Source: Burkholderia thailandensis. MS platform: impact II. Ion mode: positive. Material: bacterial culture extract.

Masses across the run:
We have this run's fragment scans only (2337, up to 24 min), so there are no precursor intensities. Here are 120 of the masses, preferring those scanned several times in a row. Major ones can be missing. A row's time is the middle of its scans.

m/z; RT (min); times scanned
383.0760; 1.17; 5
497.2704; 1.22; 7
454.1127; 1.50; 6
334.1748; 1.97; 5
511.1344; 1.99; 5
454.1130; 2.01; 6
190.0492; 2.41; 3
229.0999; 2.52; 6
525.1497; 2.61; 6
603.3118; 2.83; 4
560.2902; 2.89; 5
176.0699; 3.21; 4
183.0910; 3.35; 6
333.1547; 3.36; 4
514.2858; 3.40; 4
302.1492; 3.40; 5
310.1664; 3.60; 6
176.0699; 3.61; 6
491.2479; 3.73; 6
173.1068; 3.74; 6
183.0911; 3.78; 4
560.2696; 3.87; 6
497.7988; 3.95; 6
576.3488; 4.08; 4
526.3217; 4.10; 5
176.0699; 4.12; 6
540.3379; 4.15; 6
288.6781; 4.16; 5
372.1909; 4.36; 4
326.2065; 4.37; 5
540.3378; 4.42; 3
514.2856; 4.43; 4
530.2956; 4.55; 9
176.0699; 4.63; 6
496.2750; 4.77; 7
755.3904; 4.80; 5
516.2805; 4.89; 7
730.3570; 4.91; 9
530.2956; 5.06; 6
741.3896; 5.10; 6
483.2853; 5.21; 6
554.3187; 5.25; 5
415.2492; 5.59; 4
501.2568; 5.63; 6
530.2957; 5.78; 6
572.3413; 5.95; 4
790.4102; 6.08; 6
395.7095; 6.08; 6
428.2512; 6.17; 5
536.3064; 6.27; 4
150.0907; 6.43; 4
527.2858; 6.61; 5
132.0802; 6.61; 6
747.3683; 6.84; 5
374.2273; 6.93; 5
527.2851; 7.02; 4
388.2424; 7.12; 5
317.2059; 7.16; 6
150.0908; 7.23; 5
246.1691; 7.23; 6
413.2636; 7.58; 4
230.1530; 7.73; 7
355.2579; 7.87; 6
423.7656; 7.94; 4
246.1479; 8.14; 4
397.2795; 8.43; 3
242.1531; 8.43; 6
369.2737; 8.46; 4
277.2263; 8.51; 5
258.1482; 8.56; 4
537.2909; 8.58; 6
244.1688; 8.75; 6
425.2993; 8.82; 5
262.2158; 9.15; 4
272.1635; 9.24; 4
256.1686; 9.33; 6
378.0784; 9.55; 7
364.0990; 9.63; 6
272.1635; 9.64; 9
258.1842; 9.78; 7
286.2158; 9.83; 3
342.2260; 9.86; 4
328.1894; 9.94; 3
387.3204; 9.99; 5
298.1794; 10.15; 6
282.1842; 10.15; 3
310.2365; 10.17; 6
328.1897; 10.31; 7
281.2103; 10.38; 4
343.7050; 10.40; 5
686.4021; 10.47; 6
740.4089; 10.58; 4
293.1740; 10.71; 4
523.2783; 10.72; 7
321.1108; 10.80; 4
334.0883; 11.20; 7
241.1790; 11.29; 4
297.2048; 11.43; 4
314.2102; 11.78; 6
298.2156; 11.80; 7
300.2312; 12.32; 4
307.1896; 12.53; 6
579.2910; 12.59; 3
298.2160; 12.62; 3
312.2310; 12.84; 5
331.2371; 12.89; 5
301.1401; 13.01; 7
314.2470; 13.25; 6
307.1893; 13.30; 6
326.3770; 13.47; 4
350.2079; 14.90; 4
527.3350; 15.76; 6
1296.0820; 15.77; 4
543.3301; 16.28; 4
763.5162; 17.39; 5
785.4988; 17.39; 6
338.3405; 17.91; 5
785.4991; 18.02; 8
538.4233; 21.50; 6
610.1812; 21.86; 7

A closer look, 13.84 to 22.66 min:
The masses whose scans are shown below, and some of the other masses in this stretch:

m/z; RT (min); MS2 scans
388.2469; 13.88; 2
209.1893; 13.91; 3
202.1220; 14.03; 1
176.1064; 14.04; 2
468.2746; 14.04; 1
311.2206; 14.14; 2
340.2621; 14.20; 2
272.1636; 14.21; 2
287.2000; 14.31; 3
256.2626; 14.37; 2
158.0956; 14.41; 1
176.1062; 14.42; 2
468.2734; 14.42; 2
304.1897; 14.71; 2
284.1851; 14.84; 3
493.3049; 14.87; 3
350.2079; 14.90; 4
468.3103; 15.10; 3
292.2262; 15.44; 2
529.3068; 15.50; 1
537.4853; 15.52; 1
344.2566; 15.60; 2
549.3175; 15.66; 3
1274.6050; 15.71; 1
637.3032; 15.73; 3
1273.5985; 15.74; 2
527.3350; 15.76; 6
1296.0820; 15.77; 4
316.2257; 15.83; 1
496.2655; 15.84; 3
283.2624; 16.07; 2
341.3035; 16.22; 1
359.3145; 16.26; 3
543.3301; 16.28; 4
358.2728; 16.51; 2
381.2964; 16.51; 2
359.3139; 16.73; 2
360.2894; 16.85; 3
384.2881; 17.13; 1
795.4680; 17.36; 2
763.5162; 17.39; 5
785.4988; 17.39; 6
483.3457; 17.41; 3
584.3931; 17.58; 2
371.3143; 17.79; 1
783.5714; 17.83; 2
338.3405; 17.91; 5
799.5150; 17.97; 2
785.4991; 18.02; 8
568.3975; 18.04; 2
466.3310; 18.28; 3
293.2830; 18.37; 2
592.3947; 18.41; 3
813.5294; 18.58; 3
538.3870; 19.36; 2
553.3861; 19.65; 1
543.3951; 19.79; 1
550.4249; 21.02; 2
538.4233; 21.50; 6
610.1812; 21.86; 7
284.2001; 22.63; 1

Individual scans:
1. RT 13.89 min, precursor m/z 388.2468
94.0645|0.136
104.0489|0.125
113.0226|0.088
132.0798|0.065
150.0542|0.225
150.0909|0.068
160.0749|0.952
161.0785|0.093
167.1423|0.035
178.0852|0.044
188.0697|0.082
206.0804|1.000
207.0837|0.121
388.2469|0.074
Ion formula probably C23H34NO4+. This ion alone may not settle the call. (p = 0.57).
Annotated peaks:
  m/z 94.0645 C6H8N+
  m/z 104.0489 C7H6N+
  m/z 113.0226 C5H5O3+
  m/z 132.0798 C9H10N+
  m/z 150.0542 C8H8NO2+
  m/z 150.0909 C9H12NO+
  m/z 160.0749 C10H10NO+
  m/z 178.0852 C10H12NO2+
  m/z 188.0697 C11H10NO2+
  m/z 206.0804 C11H12NO3+ loss of C12H22O
  m/z 388.2469 C23H34NO4+ precursor

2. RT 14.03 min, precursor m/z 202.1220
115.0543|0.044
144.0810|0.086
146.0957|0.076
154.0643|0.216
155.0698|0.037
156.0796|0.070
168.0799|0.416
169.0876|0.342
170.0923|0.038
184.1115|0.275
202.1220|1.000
C13H16NO+; most likely C13H15NO as [M+H]+. No structure assigned. (p = 0.96).
Annotated peaks:
  m/z 115.0543 C9H7+ loss of C4H9NO
  m/z 144.0810 C10H10N+ loss of C3H6O
  m/z 146.0957 C10H12N+ loss of C3H4O
  m/z 154.0643 C11H8N+
  m/z 156.0796 C11H10N+ loss of C2H6O
  m/z 168.0799 C12H10N+
  m/z 169.0876 C12H11N+•
  m/z 184.1115 C13H14N+ loss of H2O
  m/z 202.1220 C13H16NO+ precursor

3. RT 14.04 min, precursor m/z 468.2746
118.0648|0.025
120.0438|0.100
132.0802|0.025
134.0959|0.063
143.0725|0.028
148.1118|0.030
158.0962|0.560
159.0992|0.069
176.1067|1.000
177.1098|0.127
By mass alone: 158.0962 C11H12N+, 134.0959 C9H12N+.

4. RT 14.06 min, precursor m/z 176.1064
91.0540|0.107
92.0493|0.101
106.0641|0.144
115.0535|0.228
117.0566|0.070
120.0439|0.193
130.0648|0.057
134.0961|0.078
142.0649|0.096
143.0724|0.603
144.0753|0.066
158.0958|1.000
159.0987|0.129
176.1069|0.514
Ion formula C11H14NO+; adduct and structure open. (p = 1.00).
Annotated peaks:
  m/z 91.0540 C7H7+ loss of C4H7NO
  m/z 92.0493 C6H6N+ loss of C5H8O
  m/z 106.0641 C7H8N+ loss of C4H6O
  m/z 115.0535 C9H7+ loss of C2H7NO
  m/z 120.0439 C7H6NO+ loss of C4H8
  m/z 130.0648 C9H8N+ loss of C2H6O
  m/z 134.0961 C9H12N+ loss of C2H2O
  m/z 142.0649 C10H8N+
  m/z 143.0724 C10H9N+•
  m/z 158.0958 C11H12N+ loss of H2O
  m/z 176.1069 C11H14NO+ precursor

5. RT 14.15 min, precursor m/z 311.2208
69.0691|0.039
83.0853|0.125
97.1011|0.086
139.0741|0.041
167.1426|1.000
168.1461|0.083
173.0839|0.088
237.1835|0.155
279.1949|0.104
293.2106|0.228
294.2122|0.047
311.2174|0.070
Ion formula C18H31O4+; adduct and structure open. (p = 0.96).
Annotated peaks:
  m/z 83.0853 C6H11+
  m/z 97.1011 C7H13+
  m/z 139.0741 C8H11O2+ loss of C10H20O2
  m/z 167.1426 C11H19O+ loss of C7H12O3
  m/z 237.1835 C15H25O2+ loss of C3H6O2
  m/z 279.1949 C17H27O3+ loss of CH4O
  m/z 293.2106 C18H29O3+ loss of H2O
  m/z 311.2174 C18H31O4+ precursor

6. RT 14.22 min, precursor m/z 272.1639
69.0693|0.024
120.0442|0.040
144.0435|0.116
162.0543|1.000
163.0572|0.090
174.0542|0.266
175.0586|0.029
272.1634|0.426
C17H22NO2+; most likely C17H21NO2 as [M+H]+. No structure assigned. (p = 0.75).
Annotated peaks:
  m/z 120.0442 C7H6NO+ loss of C10H16O
  m/z 144.0435 C9H6NO+ loss of C8H16O
  m/z 162.0543 C9H8NO2+ loss of C8H14
  m/z 174.0542 C10H8NO2+ loss of C7H14
  m/z 272.1634 C17H22NO2+ precursor

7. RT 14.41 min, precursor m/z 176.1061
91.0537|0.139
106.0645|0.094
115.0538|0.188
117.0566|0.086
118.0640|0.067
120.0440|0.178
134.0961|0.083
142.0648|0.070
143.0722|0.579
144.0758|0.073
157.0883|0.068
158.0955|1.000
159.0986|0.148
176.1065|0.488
Ion formula C11H14NO+; adduct and structure open. (p = 1.00).
Annotated peaks:
  m/z 91.0537 C7H7+ loss of C4H7NO
  m/z 106.0645 C7H8N+ loss of C4H6O
  m/z 115.0538 C9H7+ loss of C2H7NO
  m/z 118.0640 C8H8N+ loss of C3H6O
  m/z 120.0440 C7H6NO+ loss of C4H8
  m/z 134.0961 C9H12N+ loss of C2H2O
  m/z 142.0648 C10H8N+
  m/z 143.0722 C10H9N+•
  m/z 158.0955 C11H12N+ loss of H2O
  m/z 176.1065 C11H14NO+ precursor

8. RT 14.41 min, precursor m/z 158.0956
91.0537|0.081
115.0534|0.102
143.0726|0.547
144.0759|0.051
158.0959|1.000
C11H12N+; most likely C11H11N as [M+H]+. No structure assigned. (p = 0.92).
Possible structures for C11H11N [M+H]+ (probability):
  2,6-Dimethylquinoline, Cc1ccc2nc(C)ccc2c1: 0.36
  other: 0.64
Annotated peaks:
  m/z 91.0537 C7H7+ loss of C4H5N
  m/z 115.0534 C9H7+ loss of C2H5N
  m/z 143.0726 C10H9N+•
  m/z 158.0959 C11H12N+ precursor

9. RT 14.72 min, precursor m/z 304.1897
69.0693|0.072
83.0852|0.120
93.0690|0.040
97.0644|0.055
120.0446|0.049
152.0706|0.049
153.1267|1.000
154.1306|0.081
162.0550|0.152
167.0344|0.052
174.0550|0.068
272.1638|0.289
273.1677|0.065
Ion formula C18H26NO3+; adduct and structure open. (p = 0.99). Likely class: Benzene and substituted derivatives.
Annotated peaks:
  m/z 69.0693 C5H9+
  m/z 83.0852 C6H11+
  m/z 93.0690 C7H9+
  m/z 97.0644 C6H9O+
  m/z 120.0446 C7H6NO+ loss of C11H20O2
  m/z 152.0706 C8H10NO2+ loss of C10H16O
  m/z 153.1267 C10H17O+ loss of C8H9NO2
  m/z 162.0550 C9H8NO2+ loss of C9H18O
  m/z 174.0550 C10H8NO2+ loss of C8H18O
  m/z 272.1638 C17H22NO2+ loss of CH4O

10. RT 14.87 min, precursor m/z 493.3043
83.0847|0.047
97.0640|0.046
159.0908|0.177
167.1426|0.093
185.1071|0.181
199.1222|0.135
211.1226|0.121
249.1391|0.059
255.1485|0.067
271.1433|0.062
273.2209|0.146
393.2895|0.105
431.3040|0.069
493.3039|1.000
Ion formula probably C30H41N2O4+. (p = 0.81).
Annotated peaks:
  m/z 83.0847 C6H11+
  m/z 97.0640 C6H9O+
  m/z 159.0908 C10H11N2+
  m/z 167.1426 C11H19O+
  m/z 185.1071 C12H13N2+
  m/z 199.1222 C13H15N2+
  m/z 211.1226 C14H15N2+
  m/z 255.1485 C16H19N2O+
  m/z 271.1433 C16H19N2O2+
  m/z 273.2209 C19H29O+
  m/z 393.2895 C26H37N2O+ loss of C4H4O3
  m/z 431.3040 C29H39N2O+ loss of CH2O3
  m/z 493.3039 C30H41N2O4+ precursor

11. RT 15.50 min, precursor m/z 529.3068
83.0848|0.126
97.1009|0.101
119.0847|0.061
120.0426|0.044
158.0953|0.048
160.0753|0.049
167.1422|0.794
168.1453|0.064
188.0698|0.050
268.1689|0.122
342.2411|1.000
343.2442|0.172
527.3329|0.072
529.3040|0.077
Ion formula probably C30H45N2O4S+. (p = 0.61).
Annotated peaks:
  m/z 83.0848 C6H11+
  m/z 97.1009 C7H13+
  m/z 119.0847 C9H11+
  m/z 158.0953 C11H12N+
  m/z 160.0753 C10H10NO+
  m/z 167.1422 C11H19O+
  m/z 188.0698 C11H10NO2+
  m/z 268.1689 C18H22NO+
  m/z 342.2411 C22H32NO2+ loss of C8H13NO2S
  m/z 529.3040 C30H45N2O4S+ precursor

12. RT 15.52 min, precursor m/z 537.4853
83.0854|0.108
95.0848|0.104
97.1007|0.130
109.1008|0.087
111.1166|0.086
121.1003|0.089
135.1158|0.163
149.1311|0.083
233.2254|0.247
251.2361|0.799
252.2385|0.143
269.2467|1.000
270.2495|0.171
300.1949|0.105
Ion formula C34H65O4+; adduct and structure open. (p = 1.00). Likely class: Fatty Acyls.
Annotated peaks:
  m/z 83.0854 C6H11+
  m/z 95.0848 C7H11+
  m/z 97.1007 C7H13+
  m/z 109.1008 C8H13+
  m/z 111.1166 C8H15+
  m/z 121.1003 C9H13+
  m/z 135.1158 C10H15+
  m/z 149.1311 C11H17+
  m/z 233.2254 C17H29+
  m/z 251.2361 C17H31O+
  m/z 269.2467 C17H33O2+

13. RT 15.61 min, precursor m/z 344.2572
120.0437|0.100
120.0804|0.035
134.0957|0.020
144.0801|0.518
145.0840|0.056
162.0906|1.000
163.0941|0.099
C22H34NO2+; most likely C22H33NO2 as [M+H]+. No structure assigned. (p = 0.73).
Annotated peaks:
  m/z 120.0437 C7H6NO+
  m/z 144.0801 C10H10N+
  m/z 162.0906 C10H12NO+ loss of C12H22O

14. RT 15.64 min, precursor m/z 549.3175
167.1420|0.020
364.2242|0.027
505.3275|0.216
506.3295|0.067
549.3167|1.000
C32H46NaO6+; most likely C32H46O6 as [M+Na]+. No structure assigned. (p = 0.90).
Annotated peaks:
  m/z 167.1420 C11H19O+
  m/z 364.2242 C21H32O5+•
  m/z 505.3275 C31H46NaO4+ loss of CO2
  m/z 549.3167 C32H46NaO6+ precursor

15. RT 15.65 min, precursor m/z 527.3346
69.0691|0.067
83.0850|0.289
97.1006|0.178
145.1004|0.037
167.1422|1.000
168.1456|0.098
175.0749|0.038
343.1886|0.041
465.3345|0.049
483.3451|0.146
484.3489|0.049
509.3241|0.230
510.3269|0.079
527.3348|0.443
Ion formula C32H47O6+; adduct and structure open. (p = 0.94).
Annotated peaks:
  m/z 69.0691 C5H9+
  m/z 83.0850 C6H11+
  m/z 97.1006 C7H13+
  m/z 167.1422 C11H19O+
  m/z 343.1886 C21H27O4+ loss of C11H20O2
  m/z 465.3345 C31H45O3+ loss of CH2O3
  m/z 483.3451 C31H47O4+ loss of CO2
  m/z 509.3241 C32H45O5+ loss of H2O
  m/z 527.3348 C32H47O6+ precursor

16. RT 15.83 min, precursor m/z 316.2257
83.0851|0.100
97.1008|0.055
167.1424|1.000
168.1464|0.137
Ion formula C20H30NO2+; adduct and structure open. (p = 0.94).
Annotated peaks:
  m/z 83.0851 C6H11+
  m/z 97.1008 C7H13+
  m/z 167.1424 C11H19O+ loss of C9H11NO

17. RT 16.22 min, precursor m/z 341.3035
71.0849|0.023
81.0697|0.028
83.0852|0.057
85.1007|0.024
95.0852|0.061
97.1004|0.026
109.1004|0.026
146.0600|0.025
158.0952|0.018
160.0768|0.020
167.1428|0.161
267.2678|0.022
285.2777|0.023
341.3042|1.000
Ion formula C21H41O3+; adduct and structure open. (p = 1.00). Likely class: Glycerolipids.
Annotated peaks:
  m/z 71.0849 C5H11+
  m/z 81.0697 C6H9+
  m/z 83.0852 C6H11+
  m/z 85.1007 C6H13+
  m/z 95.0852 C7H11+
  m/z 97.1004 C7H13+
  m/z 109.1004 C8H13+
  m/z 167.1428 C11H19O+ loss of C10H22O2
  m/z 267.2678 C18H35O+ loss of C3H6O2
  m/z 285.2777 C18H37O2+ loss of C3H4O
  m/z 341.3042 C21H41O3+ precursor

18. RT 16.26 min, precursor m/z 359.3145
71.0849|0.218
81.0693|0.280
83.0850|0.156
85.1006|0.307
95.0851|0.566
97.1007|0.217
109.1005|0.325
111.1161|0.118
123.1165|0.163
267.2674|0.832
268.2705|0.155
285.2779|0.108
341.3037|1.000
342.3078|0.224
[M+H]+ of MG 18:0, C21H42O4; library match, given at the level the spectrum supports. Class: monoacylglycerol.
Annotated peaks:
  m/z 71.0849 C5H11+
  m/z 81.0693 C6H9+
  m/z 83.0850 C6H11+
  m/z 85.1006 C6H13+
  m/z 95.0851 C7H11+
  m/z 97.1007 C7H13+
  m/z 109.1005 C8H13+
  m/z 111.1161 C8H15+
  m/z 123.1165 C9H15+
  m/z 267.2674 C18H35O+ loss of C3H8O3
  m/z 285.2779 C18H37O2+ loss of C3H6O2
  m/z 341.3037 C21H41O3+ loss of H2O

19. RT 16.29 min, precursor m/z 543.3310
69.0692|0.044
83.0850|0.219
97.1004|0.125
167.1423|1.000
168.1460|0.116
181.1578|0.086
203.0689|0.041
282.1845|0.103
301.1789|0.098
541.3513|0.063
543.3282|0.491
Ion formula probably C32H47O7+. (p = 0.53).
Possible structures for C32H46O7 [M+H]+ (probability):
  AG-F-74879, CCC1OC2(CCC1C)CC1CC(CC=C(C)CC(C)C=CC=C3COC4C(O)C(C)=CC(C(=O)O1)C34O)O2: 0.11
  other: 0.89
Annotated peaks:
  m/z 69.0692 C5H9+
  m/z 83.0850 C6H11+
  m/z 97.1004 C7H13+
  m/z 167.1423 C11H19O+
  m/z 181.1578 C12H21O+
  m/z 203.0689 C12H11O3+
  m/z 301.1789 C19H25O3+
  m/z 543.3282 C32H47O7+ precursor

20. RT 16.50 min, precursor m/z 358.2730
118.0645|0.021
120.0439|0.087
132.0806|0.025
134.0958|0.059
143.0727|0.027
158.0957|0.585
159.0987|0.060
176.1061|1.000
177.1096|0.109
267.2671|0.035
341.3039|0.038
Ion formula probably C23H36NO2+. (p = 0.61).
Annotated peaks:
  m/z 120.0439 C7H6NO+
  m/z 134.0958 C9H12N+
  m/z 158.0957 C11H12N+
  m/z 176.1061 C11H14NO+ loss of C12H22O

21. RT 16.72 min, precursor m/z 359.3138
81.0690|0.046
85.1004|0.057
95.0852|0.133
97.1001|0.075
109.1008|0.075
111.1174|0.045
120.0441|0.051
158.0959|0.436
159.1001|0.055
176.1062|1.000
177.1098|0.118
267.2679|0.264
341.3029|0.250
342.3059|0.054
Ion formula C21H43O4+; adduct and structure open. Much of the strong signal is not assigned to this ion.

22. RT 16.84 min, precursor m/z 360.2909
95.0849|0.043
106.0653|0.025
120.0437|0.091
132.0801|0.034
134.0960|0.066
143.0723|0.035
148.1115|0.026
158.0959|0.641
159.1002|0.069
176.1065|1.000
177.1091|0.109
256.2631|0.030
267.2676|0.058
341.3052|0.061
By mass alone: 158.0959 C11H12N+, 134.0960 C9H12N+.

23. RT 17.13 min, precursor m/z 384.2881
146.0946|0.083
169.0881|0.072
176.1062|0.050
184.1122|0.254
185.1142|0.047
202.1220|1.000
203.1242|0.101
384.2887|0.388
Ion formula C25H38NO2+; adduct and structure open. (p = 0.92).
Annotated peaks:
  m/z 176.1062 C11H14NO+
  m/z 184.1122 C13H14N+
  m/z 202.1220 C13H16NO+ loss of C12H22O
  m/z 384.2887 C25H38NO2+ precursor

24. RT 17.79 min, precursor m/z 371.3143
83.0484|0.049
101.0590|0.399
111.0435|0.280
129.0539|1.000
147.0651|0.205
C22H42O4, seen as [M+H]+. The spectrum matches Di(2-ethylhexyl) adipate, C(CCC(=O)OCC(CC)CCCC)CC(=O)OCC(CC)CCCC (MSI level 2). Class: Fatty Acyls.
Annotated peaks:
  m/z 83.0484 C5H7O+
  m/z 101.0590 C5H9O2+
  m/z 111.0435 C6H7O2+
  m/z 129.0539 C6H9O3+
  m/z 147.0651 C6H11O4+

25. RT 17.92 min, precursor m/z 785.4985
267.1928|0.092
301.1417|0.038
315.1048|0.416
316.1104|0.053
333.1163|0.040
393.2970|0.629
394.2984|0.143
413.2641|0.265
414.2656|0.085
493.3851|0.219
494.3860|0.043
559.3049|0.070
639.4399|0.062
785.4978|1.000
C40H74NaO13+; most likely C40H74O13 as [M+Na]+. No structure assigned. (p = 0.99). Likely class: Fatty Acyls.
Possible structures for C40H74O13 [M+Na]+ (probability):
  CCCCCCCCCCCC(CC(=O)O)OC(=O)CC(CCCCCCCCCCC)OC1OC(C)C(O)C(O)C1OC1OC(C)C(O)C(O)C1O: 0.31
  CCCCCCCCCCCC(O)CC(=O)C(C(=O)O)(C(O)CCCCCCCCCCC)C1OC(C)C(O)C(O)C1OC1OC(C)C(O)C(O)C1O: 0.03
  other: 0.66
Annotated peaks:
  m/z 267.1928 C14H28NaO3+
  m/z 301.1417 C18H21O4+
  m/z 315.1048 C12H20NaO8+
  m/z 333.1163 C14H21O9+
  m/z 559.3049 C26H48NaO11+
  m/z 639.4399 C34H64NaO9+ loss of C6H10O4
  m/z 785.4978 C40H74NaO13+ precursor

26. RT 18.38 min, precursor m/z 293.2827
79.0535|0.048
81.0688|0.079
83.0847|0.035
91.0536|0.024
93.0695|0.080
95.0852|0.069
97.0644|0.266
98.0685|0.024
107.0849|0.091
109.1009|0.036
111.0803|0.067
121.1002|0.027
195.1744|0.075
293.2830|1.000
Ion formula C20H37O+; adduct and structure open. (p = 1.00).
Annotated peaks:
  m/z 79.0535 C6H7+
  m/z 81.0688 C6H9+
  m/z 83.0847 C6H11+
  m/z 91.0536 C7H7+
  m/z 93.0695 C7H9+
  m/z 95.0852 C7H11+ loss of C13H26O
  m/z 97.0644 C6H9O+ loss of C14H28
  m/z 107.0849 C8H11+ loss of C12H26O
  m/z 109.1009 C8H13+ loss of C12H24O
  m/z 111.0803 C7H11O+ loss of C13H26
  m/z 121.1002 C9H13+ loss of C11H24O
  m/z 195.1744 C13H23O+ loss of C7H14
  m/z 293.2830 C20H37O+ precursor

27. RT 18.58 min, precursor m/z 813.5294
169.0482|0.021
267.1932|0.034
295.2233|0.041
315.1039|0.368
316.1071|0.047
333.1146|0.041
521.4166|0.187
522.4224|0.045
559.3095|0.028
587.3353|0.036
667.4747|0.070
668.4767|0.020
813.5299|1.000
C42H78NaO13+; most likely C42H78O13 as [M+Na]+. No structure assigned. (p = 0.95).
Possible structures for C42H78O13 [M+Na]+ (probability):
  CCCCCCCCCCCCCC(CC(=O)O)OC(=O)CC(CCCCCCCCCCC)OC1OC(C)C(O)C(O)C1OC1OC(C)C(O)C(O)C1O (in silico): 0.08
  CCCCCCCCCCCCCC(CC(=O)OC(CCCCCCCCCCC)CC(=O)O)OC1OC(C)C(O)C(O)C1OC1OC(C)C(O)C(O)C1O (in silico): 0.05
  other: 0.87
Annotated peaks:
  m/z 169.0482 C8H9O4+
  m/z 295.2233 C16H32NaO3+
  m/z 315.1039 C12H20NaO8+
  m/z 333.1146 C12H22NaO9+
  m/z 559.3095 C28H47O11+
  m/z 813.5299 C42H78NaO13+ precursor

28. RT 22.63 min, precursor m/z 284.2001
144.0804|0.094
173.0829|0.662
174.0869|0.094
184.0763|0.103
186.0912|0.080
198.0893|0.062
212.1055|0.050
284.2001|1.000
[M+H]+ of C19H25NO; best candidate, uncertain: 3-methyl-2-[(E)-non-2-enyl]-1H-quinolin-4-one, CCCCCCC=CCc1[nH]c2ccccc2c(=O)c1C. (p = 0.61). Likely class: Quinolines and derivatives.
Possible structures for C19H25NO [M+H]+ (probability):
  3-methyl-2-[(E)-non-2-enyl]-1H-quinolin-4-one, CCCCCCC=CCc1[nH]c2ccccc2c(=O)c1C: 0.61
  2-methyl-3-[(Z)-non-2-enyl]-1H-quinolin-4-one, CCCCCCC=CCc1c(C)[nH]c2ccccc2c1=O: 0.06
  other: 0.33
Annotated peaks:
  m/z 144.0804 C10H10N+ loss of C9H16O
  m/z 173.0829 C11H11NO+•
  m/z 186.0912 C12H12NO+ loss of C7H14
  m/z 212.1055 C14H14NO+ loss of C5H12
  m/z 284.2001 C19H26NO+ precursor

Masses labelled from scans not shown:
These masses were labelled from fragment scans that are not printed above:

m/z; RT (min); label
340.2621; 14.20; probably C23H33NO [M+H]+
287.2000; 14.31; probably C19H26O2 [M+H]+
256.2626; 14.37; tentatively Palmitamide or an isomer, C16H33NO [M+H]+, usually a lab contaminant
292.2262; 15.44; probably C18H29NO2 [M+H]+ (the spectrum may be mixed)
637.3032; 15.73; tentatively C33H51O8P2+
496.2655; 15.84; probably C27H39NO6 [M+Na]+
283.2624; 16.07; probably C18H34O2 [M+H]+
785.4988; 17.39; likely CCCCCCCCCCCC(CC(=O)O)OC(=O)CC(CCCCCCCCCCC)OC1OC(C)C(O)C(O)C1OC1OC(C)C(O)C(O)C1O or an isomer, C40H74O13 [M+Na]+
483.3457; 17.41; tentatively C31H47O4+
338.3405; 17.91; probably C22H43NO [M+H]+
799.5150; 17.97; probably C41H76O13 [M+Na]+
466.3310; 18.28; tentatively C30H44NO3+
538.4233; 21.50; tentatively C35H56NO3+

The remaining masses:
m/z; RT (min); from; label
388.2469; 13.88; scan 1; tentatively C23H34NO4+
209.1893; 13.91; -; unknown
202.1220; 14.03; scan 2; probably C13H15NO [M+H]+
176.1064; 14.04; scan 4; C11H14NO+
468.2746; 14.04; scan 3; unknown
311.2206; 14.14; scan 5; C18H31O4+
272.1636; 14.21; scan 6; probably C17H21NO2 [M+H]+
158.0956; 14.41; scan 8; probably C11H11N [M+H]+
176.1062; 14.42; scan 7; C11H14NO+
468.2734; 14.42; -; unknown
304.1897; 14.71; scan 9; C18H26NO3+
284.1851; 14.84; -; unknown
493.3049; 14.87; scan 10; tentatively C30H41N2O4+
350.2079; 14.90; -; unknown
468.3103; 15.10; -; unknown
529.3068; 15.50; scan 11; tentatively C30H45N2O4S+
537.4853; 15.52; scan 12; C34H65O4+
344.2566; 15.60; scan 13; probably C22H33NO2 [M+H]+
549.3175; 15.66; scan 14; probably C32H46O6 [M+Na]+
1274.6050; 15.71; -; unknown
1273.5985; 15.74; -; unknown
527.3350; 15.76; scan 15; C32H47O6+
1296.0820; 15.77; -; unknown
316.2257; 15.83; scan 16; C20H30NO2+
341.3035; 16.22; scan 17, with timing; probably [M+H-H2O]+ of the molecule that gives 359.3145 (putatively MG 18:0)
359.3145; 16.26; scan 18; putatively MG 18:0, C21H42O4 [M+H]+
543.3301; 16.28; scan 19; tentatively C32H47O7+
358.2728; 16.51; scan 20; tentatively C23H36NO2+
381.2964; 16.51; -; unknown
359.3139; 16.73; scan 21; probably C21H43O4+ (the spectrum may be mixed)
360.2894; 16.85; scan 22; unknown
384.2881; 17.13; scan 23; C25H38NO2+
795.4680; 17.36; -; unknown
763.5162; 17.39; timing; probably [M+H]+ of the molecule that gives 785.4988 (C40H74O13)
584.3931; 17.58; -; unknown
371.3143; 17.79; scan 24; putatively Di(2-ethylhexyl) adipate, C22H42O4 [M+H]+, usually a lab contaminant
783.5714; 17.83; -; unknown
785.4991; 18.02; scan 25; probably C40H74O13 [M+Na]+
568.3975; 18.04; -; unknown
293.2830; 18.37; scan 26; C20H37O+
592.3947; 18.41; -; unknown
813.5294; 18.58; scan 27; probably C42H78O13 [M+Na]+
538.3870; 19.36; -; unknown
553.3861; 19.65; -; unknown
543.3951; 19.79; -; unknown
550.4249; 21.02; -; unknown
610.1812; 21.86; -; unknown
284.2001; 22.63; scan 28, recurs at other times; tentatively 3-methyl-2-[(E)-non-2-enyl]-1H-quinolin-4-one, C19H25NO [M+H]+ (perhaps background, or a peak's tail)

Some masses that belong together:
- At 16.26 min, 2 masses probably come from one molecule, putatively MG 18:0 (C21H42O4): 359.3145 [M+H]+ and 341.3035 [M+H-H2O]+.
- At 17.39 min, 2 masses probably come from one molecule, likely CCCCCCCCCCCC(CC(=O)O)OC(=O)CC(CCCCCCCCCCC)OC1OC(C)C(O)C(O)C1OC1OC(C)C(O)C(O)C1O or an isomer (C40H74O13): 785.4988 [M+Na]+ and 763.5162 [M+H]+.